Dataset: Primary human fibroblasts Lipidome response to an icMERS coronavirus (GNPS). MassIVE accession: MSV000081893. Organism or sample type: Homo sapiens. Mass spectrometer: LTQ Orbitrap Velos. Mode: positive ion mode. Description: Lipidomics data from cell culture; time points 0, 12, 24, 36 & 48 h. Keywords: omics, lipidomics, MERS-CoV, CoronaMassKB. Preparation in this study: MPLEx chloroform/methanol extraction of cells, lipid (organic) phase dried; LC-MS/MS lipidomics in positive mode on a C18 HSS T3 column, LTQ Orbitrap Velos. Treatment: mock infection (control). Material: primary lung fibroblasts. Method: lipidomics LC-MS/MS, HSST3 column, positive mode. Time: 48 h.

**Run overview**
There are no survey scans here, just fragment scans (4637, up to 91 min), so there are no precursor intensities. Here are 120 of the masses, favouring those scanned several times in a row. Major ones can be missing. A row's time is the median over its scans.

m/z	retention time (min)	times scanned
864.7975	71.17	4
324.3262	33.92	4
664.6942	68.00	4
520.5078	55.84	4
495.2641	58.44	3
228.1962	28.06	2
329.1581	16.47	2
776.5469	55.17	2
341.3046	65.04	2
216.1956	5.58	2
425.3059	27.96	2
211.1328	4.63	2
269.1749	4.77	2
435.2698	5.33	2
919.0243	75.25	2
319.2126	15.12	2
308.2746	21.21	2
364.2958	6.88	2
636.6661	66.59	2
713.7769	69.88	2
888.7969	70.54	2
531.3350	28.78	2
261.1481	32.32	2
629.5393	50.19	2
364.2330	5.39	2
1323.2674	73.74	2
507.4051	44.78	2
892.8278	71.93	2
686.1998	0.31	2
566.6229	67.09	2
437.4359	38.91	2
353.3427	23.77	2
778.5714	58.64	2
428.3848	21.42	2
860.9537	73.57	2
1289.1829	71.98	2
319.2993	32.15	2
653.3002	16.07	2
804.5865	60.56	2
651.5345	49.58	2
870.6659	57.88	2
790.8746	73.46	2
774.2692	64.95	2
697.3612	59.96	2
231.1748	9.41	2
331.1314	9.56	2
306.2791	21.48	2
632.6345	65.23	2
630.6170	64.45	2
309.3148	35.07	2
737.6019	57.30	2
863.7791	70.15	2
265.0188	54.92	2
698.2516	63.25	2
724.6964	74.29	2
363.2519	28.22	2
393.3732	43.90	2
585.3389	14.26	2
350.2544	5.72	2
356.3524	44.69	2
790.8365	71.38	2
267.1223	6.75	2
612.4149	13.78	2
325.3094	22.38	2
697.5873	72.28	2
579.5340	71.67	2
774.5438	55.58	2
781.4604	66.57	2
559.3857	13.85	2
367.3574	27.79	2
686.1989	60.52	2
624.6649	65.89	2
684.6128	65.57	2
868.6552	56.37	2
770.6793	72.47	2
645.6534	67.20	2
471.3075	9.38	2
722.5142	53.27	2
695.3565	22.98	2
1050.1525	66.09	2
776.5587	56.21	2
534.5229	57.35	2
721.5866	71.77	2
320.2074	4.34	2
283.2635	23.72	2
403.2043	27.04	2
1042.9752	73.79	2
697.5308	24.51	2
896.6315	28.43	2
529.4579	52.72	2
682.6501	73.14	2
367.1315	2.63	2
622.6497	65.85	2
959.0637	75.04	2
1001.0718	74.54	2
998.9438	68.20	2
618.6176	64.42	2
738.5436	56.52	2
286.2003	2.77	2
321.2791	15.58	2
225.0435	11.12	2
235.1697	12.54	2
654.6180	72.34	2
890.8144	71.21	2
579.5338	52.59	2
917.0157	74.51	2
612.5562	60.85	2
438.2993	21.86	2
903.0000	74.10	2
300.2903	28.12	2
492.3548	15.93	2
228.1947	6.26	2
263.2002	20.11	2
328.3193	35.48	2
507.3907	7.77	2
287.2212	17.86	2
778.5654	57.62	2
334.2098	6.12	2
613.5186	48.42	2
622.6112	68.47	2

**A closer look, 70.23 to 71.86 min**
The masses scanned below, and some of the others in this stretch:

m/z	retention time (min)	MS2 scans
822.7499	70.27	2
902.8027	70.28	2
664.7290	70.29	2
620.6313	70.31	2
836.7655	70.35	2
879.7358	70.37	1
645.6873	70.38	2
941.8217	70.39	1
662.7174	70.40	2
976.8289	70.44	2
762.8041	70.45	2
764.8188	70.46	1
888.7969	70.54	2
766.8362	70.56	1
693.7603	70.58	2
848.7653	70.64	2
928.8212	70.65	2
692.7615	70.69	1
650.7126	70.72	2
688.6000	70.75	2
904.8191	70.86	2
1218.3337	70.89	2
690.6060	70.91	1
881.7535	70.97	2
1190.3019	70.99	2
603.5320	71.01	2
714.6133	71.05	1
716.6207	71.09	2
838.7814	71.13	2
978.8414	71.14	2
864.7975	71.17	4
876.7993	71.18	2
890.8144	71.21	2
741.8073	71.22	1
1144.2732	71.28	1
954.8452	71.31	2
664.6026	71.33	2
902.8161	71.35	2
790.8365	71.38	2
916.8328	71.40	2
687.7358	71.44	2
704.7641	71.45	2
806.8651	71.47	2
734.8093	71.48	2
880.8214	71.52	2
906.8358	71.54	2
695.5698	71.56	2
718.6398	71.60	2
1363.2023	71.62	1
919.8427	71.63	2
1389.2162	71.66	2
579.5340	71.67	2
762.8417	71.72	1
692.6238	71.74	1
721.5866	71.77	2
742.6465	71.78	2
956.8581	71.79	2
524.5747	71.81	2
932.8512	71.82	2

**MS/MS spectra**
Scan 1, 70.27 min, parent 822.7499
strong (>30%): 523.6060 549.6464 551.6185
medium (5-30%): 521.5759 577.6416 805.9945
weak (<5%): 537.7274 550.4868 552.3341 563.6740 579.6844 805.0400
Composition C51H100NO6+; not identified further. A better scan would help confirm this.

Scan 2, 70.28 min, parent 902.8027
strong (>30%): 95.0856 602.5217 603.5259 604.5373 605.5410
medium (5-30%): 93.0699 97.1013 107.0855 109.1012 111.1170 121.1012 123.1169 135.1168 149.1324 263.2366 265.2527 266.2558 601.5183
Small ions: 111.1170 C8H15+, 97.1013 C7H13+. Formula: undetermined. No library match.

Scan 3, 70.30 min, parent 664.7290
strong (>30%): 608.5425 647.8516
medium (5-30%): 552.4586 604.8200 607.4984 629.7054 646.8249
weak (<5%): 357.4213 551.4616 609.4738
Reads as inorganic or metal-containing ion. Estimated probability 0.80.

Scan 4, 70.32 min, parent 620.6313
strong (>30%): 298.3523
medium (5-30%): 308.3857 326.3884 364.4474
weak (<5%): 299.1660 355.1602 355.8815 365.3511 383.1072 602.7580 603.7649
Composition C41H82NO2+; not identified further. A better scan would help confirm this. Some main peaks are unassigned, so the spectrum may be mixed.

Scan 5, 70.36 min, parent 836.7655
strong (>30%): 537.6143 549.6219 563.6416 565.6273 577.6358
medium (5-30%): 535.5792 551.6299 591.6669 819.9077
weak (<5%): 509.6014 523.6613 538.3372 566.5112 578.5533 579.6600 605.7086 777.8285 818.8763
Composition C52H102NO6+; not identified further. A better scan would help confirm this. Estimated probability 0.98.
Fragment ions: 535.5792 C37H75O+ | 565.6273 C39H81O+

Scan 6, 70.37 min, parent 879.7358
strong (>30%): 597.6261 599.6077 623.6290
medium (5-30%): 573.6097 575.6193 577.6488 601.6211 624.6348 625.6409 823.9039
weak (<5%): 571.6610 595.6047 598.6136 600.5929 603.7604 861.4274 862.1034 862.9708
Ion formula probably C57H99O6+. A better scan would help confirm this.

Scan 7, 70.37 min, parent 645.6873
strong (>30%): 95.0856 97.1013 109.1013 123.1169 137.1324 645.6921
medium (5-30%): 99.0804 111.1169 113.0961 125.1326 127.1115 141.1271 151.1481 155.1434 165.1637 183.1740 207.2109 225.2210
Small ions: 125.1326 C9H17+, 111.1169 C8H15+, 97.1013 C7H13+. Candidate ion formulas, none certain: C45H89O+, score 0.17. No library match.

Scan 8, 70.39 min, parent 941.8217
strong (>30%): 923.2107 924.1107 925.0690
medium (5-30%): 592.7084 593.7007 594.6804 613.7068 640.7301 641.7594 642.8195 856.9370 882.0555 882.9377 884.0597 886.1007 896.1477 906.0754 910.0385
Ion formula probably C59H109N2O6+. Another ion of the same compound would help confirm this.

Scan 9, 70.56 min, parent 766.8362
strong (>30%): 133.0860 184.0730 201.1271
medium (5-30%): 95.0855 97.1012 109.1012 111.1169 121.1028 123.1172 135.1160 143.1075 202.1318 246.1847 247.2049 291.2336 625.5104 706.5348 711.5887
Small ions: 121.1028 C9H13+, 111.1169 C8H15+, 97.1012 C7H13+. Formula: undetermined. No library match.

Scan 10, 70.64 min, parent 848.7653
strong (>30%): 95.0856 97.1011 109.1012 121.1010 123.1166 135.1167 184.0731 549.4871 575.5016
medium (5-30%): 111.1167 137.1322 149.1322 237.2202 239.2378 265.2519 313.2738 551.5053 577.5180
Lipid: TG 50:2 (C53H98O6, [M+NH4]+).
Fragment ions: 95.0856 C7H11+ | 97.1011 C7H13+ | 109.1012 C8H13+ | 111.1167 C8H15+ | 121.1010 C9H13+ | 123.1166 C9H15+ | 135.1167 C10H15+ | 137.1322 C10H17+ | 149.1322 C11H17+ | 237.2202 C16H29O+ | 239.2378 C16H31O+ | 265.2519 C18H33O+ | 313.2738 C19H37O3+ | 549.4871 C35H65O4+ | 551.5053 C35H67O4+ | 575.5016 C37H67O4+ | 577.5180 C37H69O4+

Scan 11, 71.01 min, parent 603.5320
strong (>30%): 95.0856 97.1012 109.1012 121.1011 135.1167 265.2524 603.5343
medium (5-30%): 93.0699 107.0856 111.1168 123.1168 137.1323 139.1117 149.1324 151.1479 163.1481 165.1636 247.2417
Composition C39H71O4+; not identified further. Estimated probability 1.00. Likely class: Glycerolipids.
Fragment ions: 93.0699 C7H9+ | 95.0856 C7H11+ | 97.1012 C7H13+ | 107.0856 C8H11+ | 109.1012 C8H13+ | 111.1168 C8H15+ | 121.1011 C9H13+ | 123.1168 C9H15+ | 135.1167 C10H15+ | 137.1323 C10H17+ | 139.1117 C9H15O+ | 149.1324 C11H17+ | 151.1479 C11H19+ | 163.1481 C12H19+ | 165.1636 C12H21+ | 247.2417 C18H31+ | 265.2524 C18H33O+ | 603.5343 C39H71O4+ (precursor)

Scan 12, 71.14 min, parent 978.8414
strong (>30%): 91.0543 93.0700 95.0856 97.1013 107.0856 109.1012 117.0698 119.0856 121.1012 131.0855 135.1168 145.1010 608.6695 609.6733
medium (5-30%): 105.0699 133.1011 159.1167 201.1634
Ion formula probably C63H112NO6+. Estimated probability 0.65. Likely class: Glycerolipids.
Fragment ions: 91.0543 C7H7+ | 93.0700 C7H9+ | 95.0856 C7H11+ | 97.1013 C7H13+ | 105.0699 C8H9+ | 107.0856 C8H11+ | 109.1012 C8H13+ | 117.0698 C9H9+ | 119.0856 C9H11+ | 121.1012 C9H13+ | 131.0855 C10H11+ | 133.1011 C10H13+ | 135.1168 C10H15+ | 145.1010 C11H13+ | 159.1167 C12H15+ | 201.1634 C15H21+ | 608.6695 C41H86NO+

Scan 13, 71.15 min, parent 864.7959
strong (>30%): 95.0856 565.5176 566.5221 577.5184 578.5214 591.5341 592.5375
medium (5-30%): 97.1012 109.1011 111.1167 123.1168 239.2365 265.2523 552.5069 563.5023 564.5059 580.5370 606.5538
Composition C54H106NO6+; not identified further. Estimated probability 0.99.
Fragment ions: 95.0856 C7H11+ | 97.1012 C7H13+ | 109.1011 C8H13+ | 111.1167 C8H15+ | 123.1168 C9H15+ | 239.2365 C16H31O+ | 265.2523 C18H33O+ | 563.5023 C36H67O4+ | 565.5176 C36H69O4+ | 577.5184 C37H69O4+ | 578.5214 C36H68NO4+ | 591.5341 C38H71O4+

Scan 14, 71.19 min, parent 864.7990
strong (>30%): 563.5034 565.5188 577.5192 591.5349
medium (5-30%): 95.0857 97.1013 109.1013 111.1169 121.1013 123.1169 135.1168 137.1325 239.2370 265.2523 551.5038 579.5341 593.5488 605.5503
Level 3: TG 51:1 | C54H102O6 | [M+NH4]+. Only the total of carbons and double bonds is known.
Fragment ions: 95.0857 C7H11+ | 97.1013 C7H13+ | 109.1013 C8H13+ | 111.1169 C8H15+ | 121.1013 C9H13+ | 123.1169 C9H15+ | 135.1168 C10H15+ | 137.1325 C10H17+ | 239.2370 C16H31O+ | 265.2523 C18H33O+ | 551.5038 C35H67O4+ | 563.5034 C36H67O4+ | 565.5188 C36H69O4+ | 577.5192 C37H69O4+ | 579.5341 C37H71O4+ | 591.5349 C38H71O4+ | 593.5488 C38H73O4+ | 605.5503 C39H73O4+

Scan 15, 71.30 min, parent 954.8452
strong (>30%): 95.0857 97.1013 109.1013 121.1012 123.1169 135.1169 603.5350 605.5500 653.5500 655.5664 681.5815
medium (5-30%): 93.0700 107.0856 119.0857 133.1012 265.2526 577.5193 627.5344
[M+NH4]+ of TG 58:5, C61H108O6 (rule-based lipid annotation).
Fragment ions: 93.0700 C7H9+ | 95.0857 C7H11+ | 97.1013 C7H13+ | 107.0856 C8H11+ | 109.1013 C8H13+ | 119.0857 C9H11+ | 121.1012 C9H13+ | 123.1169 C9H15+ | 133.1012 C10H13+ | 135.1169 C10H15+ | 265.2526 C18H33O+ | 577.5193 C37H69O4+ | 603.5350 C39H71O4+ | 605.5500 C39H73O4+ | 627.5344 C41H71O4+ | 653.5500 C43H73O4+ | 655.5664 C43H75O4+ | 681.5815 C45H77O4+

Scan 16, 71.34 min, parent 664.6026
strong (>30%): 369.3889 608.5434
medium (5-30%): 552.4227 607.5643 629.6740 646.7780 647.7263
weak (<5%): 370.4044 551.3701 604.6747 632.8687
Ion formula probably C45H78NO2+. A better scan would help confirm this. Estimated probability 0.73.
Fragment ions: 608.5434 C41H70NO2+

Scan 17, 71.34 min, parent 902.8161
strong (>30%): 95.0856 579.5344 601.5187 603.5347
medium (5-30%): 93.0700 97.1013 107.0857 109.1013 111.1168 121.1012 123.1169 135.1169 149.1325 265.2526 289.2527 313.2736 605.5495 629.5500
[M+NH4]+ of TG 54:3, C57H104O6 (rule-based lipid annotation).
Fragment ions: 93.0700 C7H9+ | 95.0856 C7H11+ | 97.1013 C7H13+ | 107.0857 C8H11+ | 109.1013 C8H13+ | 111.1168 C8H15+ | 121.1012 C9H13+ | 123.1169 C9H15+ | 135.1169 C10H15+ | 149.1325 C11H17+ | 265.2526 C18H33O+ | 289.2527 C20H33O+ | 313.2736 C19H37O3+ | 579.5344 C37H71O4+ | 601.5187 C39H69O4+ | 603.5347 C39H71O4+ | 605.5495 C39H73O4+ | 629.5500 C41H73O4+

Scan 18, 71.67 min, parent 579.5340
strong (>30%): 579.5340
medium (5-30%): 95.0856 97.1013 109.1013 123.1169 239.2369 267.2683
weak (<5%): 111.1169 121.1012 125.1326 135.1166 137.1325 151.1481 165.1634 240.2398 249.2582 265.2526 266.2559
Ion formula probably C37H71O4+.
Fragment ions: 95.0856 C7H11+ | 97.1013 C7H13+ | 109.1013 C8H13+ | 111.1169 C8H15+ | 121.1012 C9H13+ | 123.1169 C9H15+ | 125.1326 C9H17+ | 135.1166 C10H15+ | 137.1325 C10H17+ | 151.1481 C11H19+ | 165.1634 C12H21+ | 239.2369 C16H31O+ | 249.2582 C18H33+ | 265.2526 C18H33O+ | 267.2683 C18H35O+ | 579.5340 C37H71O4+ (precursor)

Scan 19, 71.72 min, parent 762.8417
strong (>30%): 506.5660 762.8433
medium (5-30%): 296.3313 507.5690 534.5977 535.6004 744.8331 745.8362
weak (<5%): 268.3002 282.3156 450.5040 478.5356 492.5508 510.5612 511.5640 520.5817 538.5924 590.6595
[M]+ of C52H108NO; a weak lead is hexadecyl-hydroxy-dioctadecylazanium, CCCCCCCCCCCCCCCCCC[N+](O)(CCCCCCCCCCCCCCCC)CCCCCCCCCCCCCCCCCC or something close to it. Estimated probability 0.68.
Fragment ions: 268.3002 C18H38N+ | 296.3313 C20H42N+ | 492.5508 C34H70N+ | 506.5660 C35H72N+ | 510.5612 C34H72NO+ | 520.5817 C36H74N+ | 534.5977 C37H76N+ | 538.5924 C36H76NO+ | 744.8331 C52H106N+ | 762.8433 C52H108NO+ (precursor)

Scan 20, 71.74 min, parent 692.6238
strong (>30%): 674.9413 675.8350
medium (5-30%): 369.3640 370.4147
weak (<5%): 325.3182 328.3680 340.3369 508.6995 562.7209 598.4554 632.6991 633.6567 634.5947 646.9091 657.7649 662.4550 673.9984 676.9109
Ion formula probably C43H82NO5+. A better scan would help confirm this.

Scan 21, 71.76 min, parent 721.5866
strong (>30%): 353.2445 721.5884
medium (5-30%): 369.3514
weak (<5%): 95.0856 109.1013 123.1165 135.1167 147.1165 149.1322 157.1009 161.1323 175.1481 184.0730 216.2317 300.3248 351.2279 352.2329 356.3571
Tentatively the lipid CE 22:5 (C49H78O2, [M+Na]+). Estimated probability 0.66.

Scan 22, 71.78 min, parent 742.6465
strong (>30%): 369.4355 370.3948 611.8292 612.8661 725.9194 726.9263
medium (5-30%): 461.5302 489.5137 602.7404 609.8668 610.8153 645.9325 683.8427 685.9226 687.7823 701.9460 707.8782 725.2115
Ion formula probably C51H84NO2+. A better scan would help confirm this. Some main peaks are unassigned, so the spectrum may be mixed.

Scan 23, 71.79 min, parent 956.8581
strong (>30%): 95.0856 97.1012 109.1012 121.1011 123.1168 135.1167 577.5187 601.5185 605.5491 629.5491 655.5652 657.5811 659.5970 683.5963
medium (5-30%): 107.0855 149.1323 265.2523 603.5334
triacylglycerol; TG 58:4; C61H110O6; [M+NH4]+.
Fragment ions: 95.0856 C7H11+ | 97.1012 C7H13+ | 107.0855 C8H11+ | 109.1012 C8H13+ | 121.1011 C9H13+ | 123.1168 C9H15+ | 135.1167 C10H15+ | 149.1323 C11H17+ | 265.2523 C18H33O+ | 577.5187 C37H69O4+ | 601.5185 C39H69O4+ | 603.5334 C39H71O4+ | 605.5491 C39H73O4+ | 629.5491 C41H73O4+ | 655.5652 C43H75O4+ | 657.5811 C43H77O4+ | 659.5970 C43H79O4+ | 683.5963 C45H79O4+

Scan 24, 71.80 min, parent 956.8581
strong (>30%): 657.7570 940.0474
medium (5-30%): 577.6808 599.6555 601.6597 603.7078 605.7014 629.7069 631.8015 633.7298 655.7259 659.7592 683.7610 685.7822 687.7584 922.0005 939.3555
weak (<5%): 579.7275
Ion formula probably C61H114NO6+. A better scan would help confirm this.

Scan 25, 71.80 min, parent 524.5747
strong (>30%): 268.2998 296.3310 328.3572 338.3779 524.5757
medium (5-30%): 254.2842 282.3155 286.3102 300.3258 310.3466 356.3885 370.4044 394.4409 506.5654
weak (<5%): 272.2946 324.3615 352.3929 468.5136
Composition C35H74NO+; not identified further. Estimated probability 0.98. Likely class: Organonitrogen compounds.
Fragment ions: 254.2842 C17H36N+ | 268.2998 C18H38N+ | 282.3155 C19H40N+ | 286.3102 C18H40NO+ | 296.3310 C20H42N+ | 300.3258 C19H42NO+ | 310.3466 C21H44N+ | 328.3572 C21H46NO+ | 338.3779 C23H48N+ | 356.3885 C23H50NO+ | 370.4044 C24H52NO+ | 394.4409 C27H56N+ | 506.5654 C35H72N+ | 524.5757 C35H74NO+ (precursor)

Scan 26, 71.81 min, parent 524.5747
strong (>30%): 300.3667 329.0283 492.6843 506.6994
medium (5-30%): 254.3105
Composition C35H74NO+; not identified further. A better scan would help confirm this.

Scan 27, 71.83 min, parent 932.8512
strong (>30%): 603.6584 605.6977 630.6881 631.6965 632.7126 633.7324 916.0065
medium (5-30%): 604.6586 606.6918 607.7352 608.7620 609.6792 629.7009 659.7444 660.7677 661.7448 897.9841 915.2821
Ion formula probably C59H114NO6+. Estimated probability 0.88. Likely class: Glycerolipids. A better scan would help confirm this.
Fragment ions: 605.6977 C43H89+ | 606.6918 C42H88N+ | 629.7009 C45H89+ | 630.6881 C44H88N+ | 632.7126 C44H90N+ | 633.7324 C45H93+ | 659.7444 C47H95+

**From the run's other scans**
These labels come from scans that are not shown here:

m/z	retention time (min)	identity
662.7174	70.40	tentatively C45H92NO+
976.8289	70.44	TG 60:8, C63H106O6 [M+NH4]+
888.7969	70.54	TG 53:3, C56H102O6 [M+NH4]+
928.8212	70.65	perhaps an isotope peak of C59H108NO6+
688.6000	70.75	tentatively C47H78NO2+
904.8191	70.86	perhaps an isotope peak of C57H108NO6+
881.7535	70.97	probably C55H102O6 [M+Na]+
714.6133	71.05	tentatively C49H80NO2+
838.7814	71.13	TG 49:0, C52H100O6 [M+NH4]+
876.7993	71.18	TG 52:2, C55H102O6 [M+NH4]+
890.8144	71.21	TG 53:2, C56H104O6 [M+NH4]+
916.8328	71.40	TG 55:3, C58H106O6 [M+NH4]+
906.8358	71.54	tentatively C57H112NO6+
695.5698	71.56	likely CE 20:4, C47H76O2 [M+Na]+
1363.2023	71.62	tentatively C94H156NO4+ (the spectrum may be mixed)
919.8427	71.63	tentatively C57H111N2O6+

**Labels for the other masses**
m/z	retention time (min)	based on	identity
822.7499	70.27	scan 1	probably C51H100NO6+
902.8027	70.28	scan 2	unknown
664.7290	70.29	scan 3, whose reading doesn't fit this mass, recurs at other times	unknown (perhaps background, or a peak's tail)
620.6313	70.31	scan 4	probably C41H82NO2+ (the spectrum may be mixed)
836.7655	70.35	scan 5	probably C52H102NO6+
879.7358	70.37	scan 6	tentatively C57H99O6+
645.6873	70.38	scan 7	unknown
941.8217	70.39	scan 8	tentatively C59H109N2O6+
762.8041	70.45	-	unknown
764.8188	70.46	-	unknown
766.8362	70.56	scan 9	unknown
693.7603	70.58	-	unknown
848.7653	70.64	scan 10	TG 50:2, C53H98O6 [M+NH4]+
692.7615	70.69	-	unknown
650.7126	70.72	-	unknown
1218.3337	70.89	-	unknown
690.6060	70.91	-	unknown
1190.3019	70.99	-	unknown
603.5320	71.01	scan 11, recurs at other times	C39H71O4+ (perhaps background, or a peak's tail)
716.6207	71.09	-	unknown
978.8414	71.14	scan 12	tentatively C63H112NO6+
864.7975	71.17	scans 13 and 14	TG 51:1, C54H102O6 [M+NH4]+
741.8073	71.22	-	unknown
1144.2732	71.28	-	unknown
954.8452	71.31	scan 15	TG 58:5, C61H108O6 [M+NH4]+
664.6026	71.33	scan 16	tentatively C45H78NO2+
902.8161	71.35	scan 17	TG 54:3, C57H104O6 [M+NH4]+
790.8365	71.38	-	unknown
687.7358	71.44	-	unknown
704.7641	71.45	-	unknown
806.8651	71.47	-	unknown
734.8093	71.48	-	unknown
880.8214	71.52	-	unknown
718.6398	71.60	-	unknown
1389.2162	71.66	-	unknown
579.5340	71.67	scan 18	tentatively C37H71O4+
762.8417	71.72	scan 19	tentatively hexadecyl-hydroxy-dioctadecylazanium or an isomer, C52H108NO [M]+, usually a lab contaminant
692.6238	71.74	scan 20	tentatively C43H82NO5+
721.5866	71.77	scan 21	tentatively CE 22:5, C49H78O2 [M+Na]+
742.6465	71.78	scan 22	tentatively C51H84NO2+ (the spectrum may be mixed)
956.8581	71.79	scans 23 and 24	TG 58:4, C61H110O6 [M+NH4]+
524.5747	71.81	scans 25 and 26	C35H74NO+
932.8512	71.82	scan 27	tentatively C59H114NO6+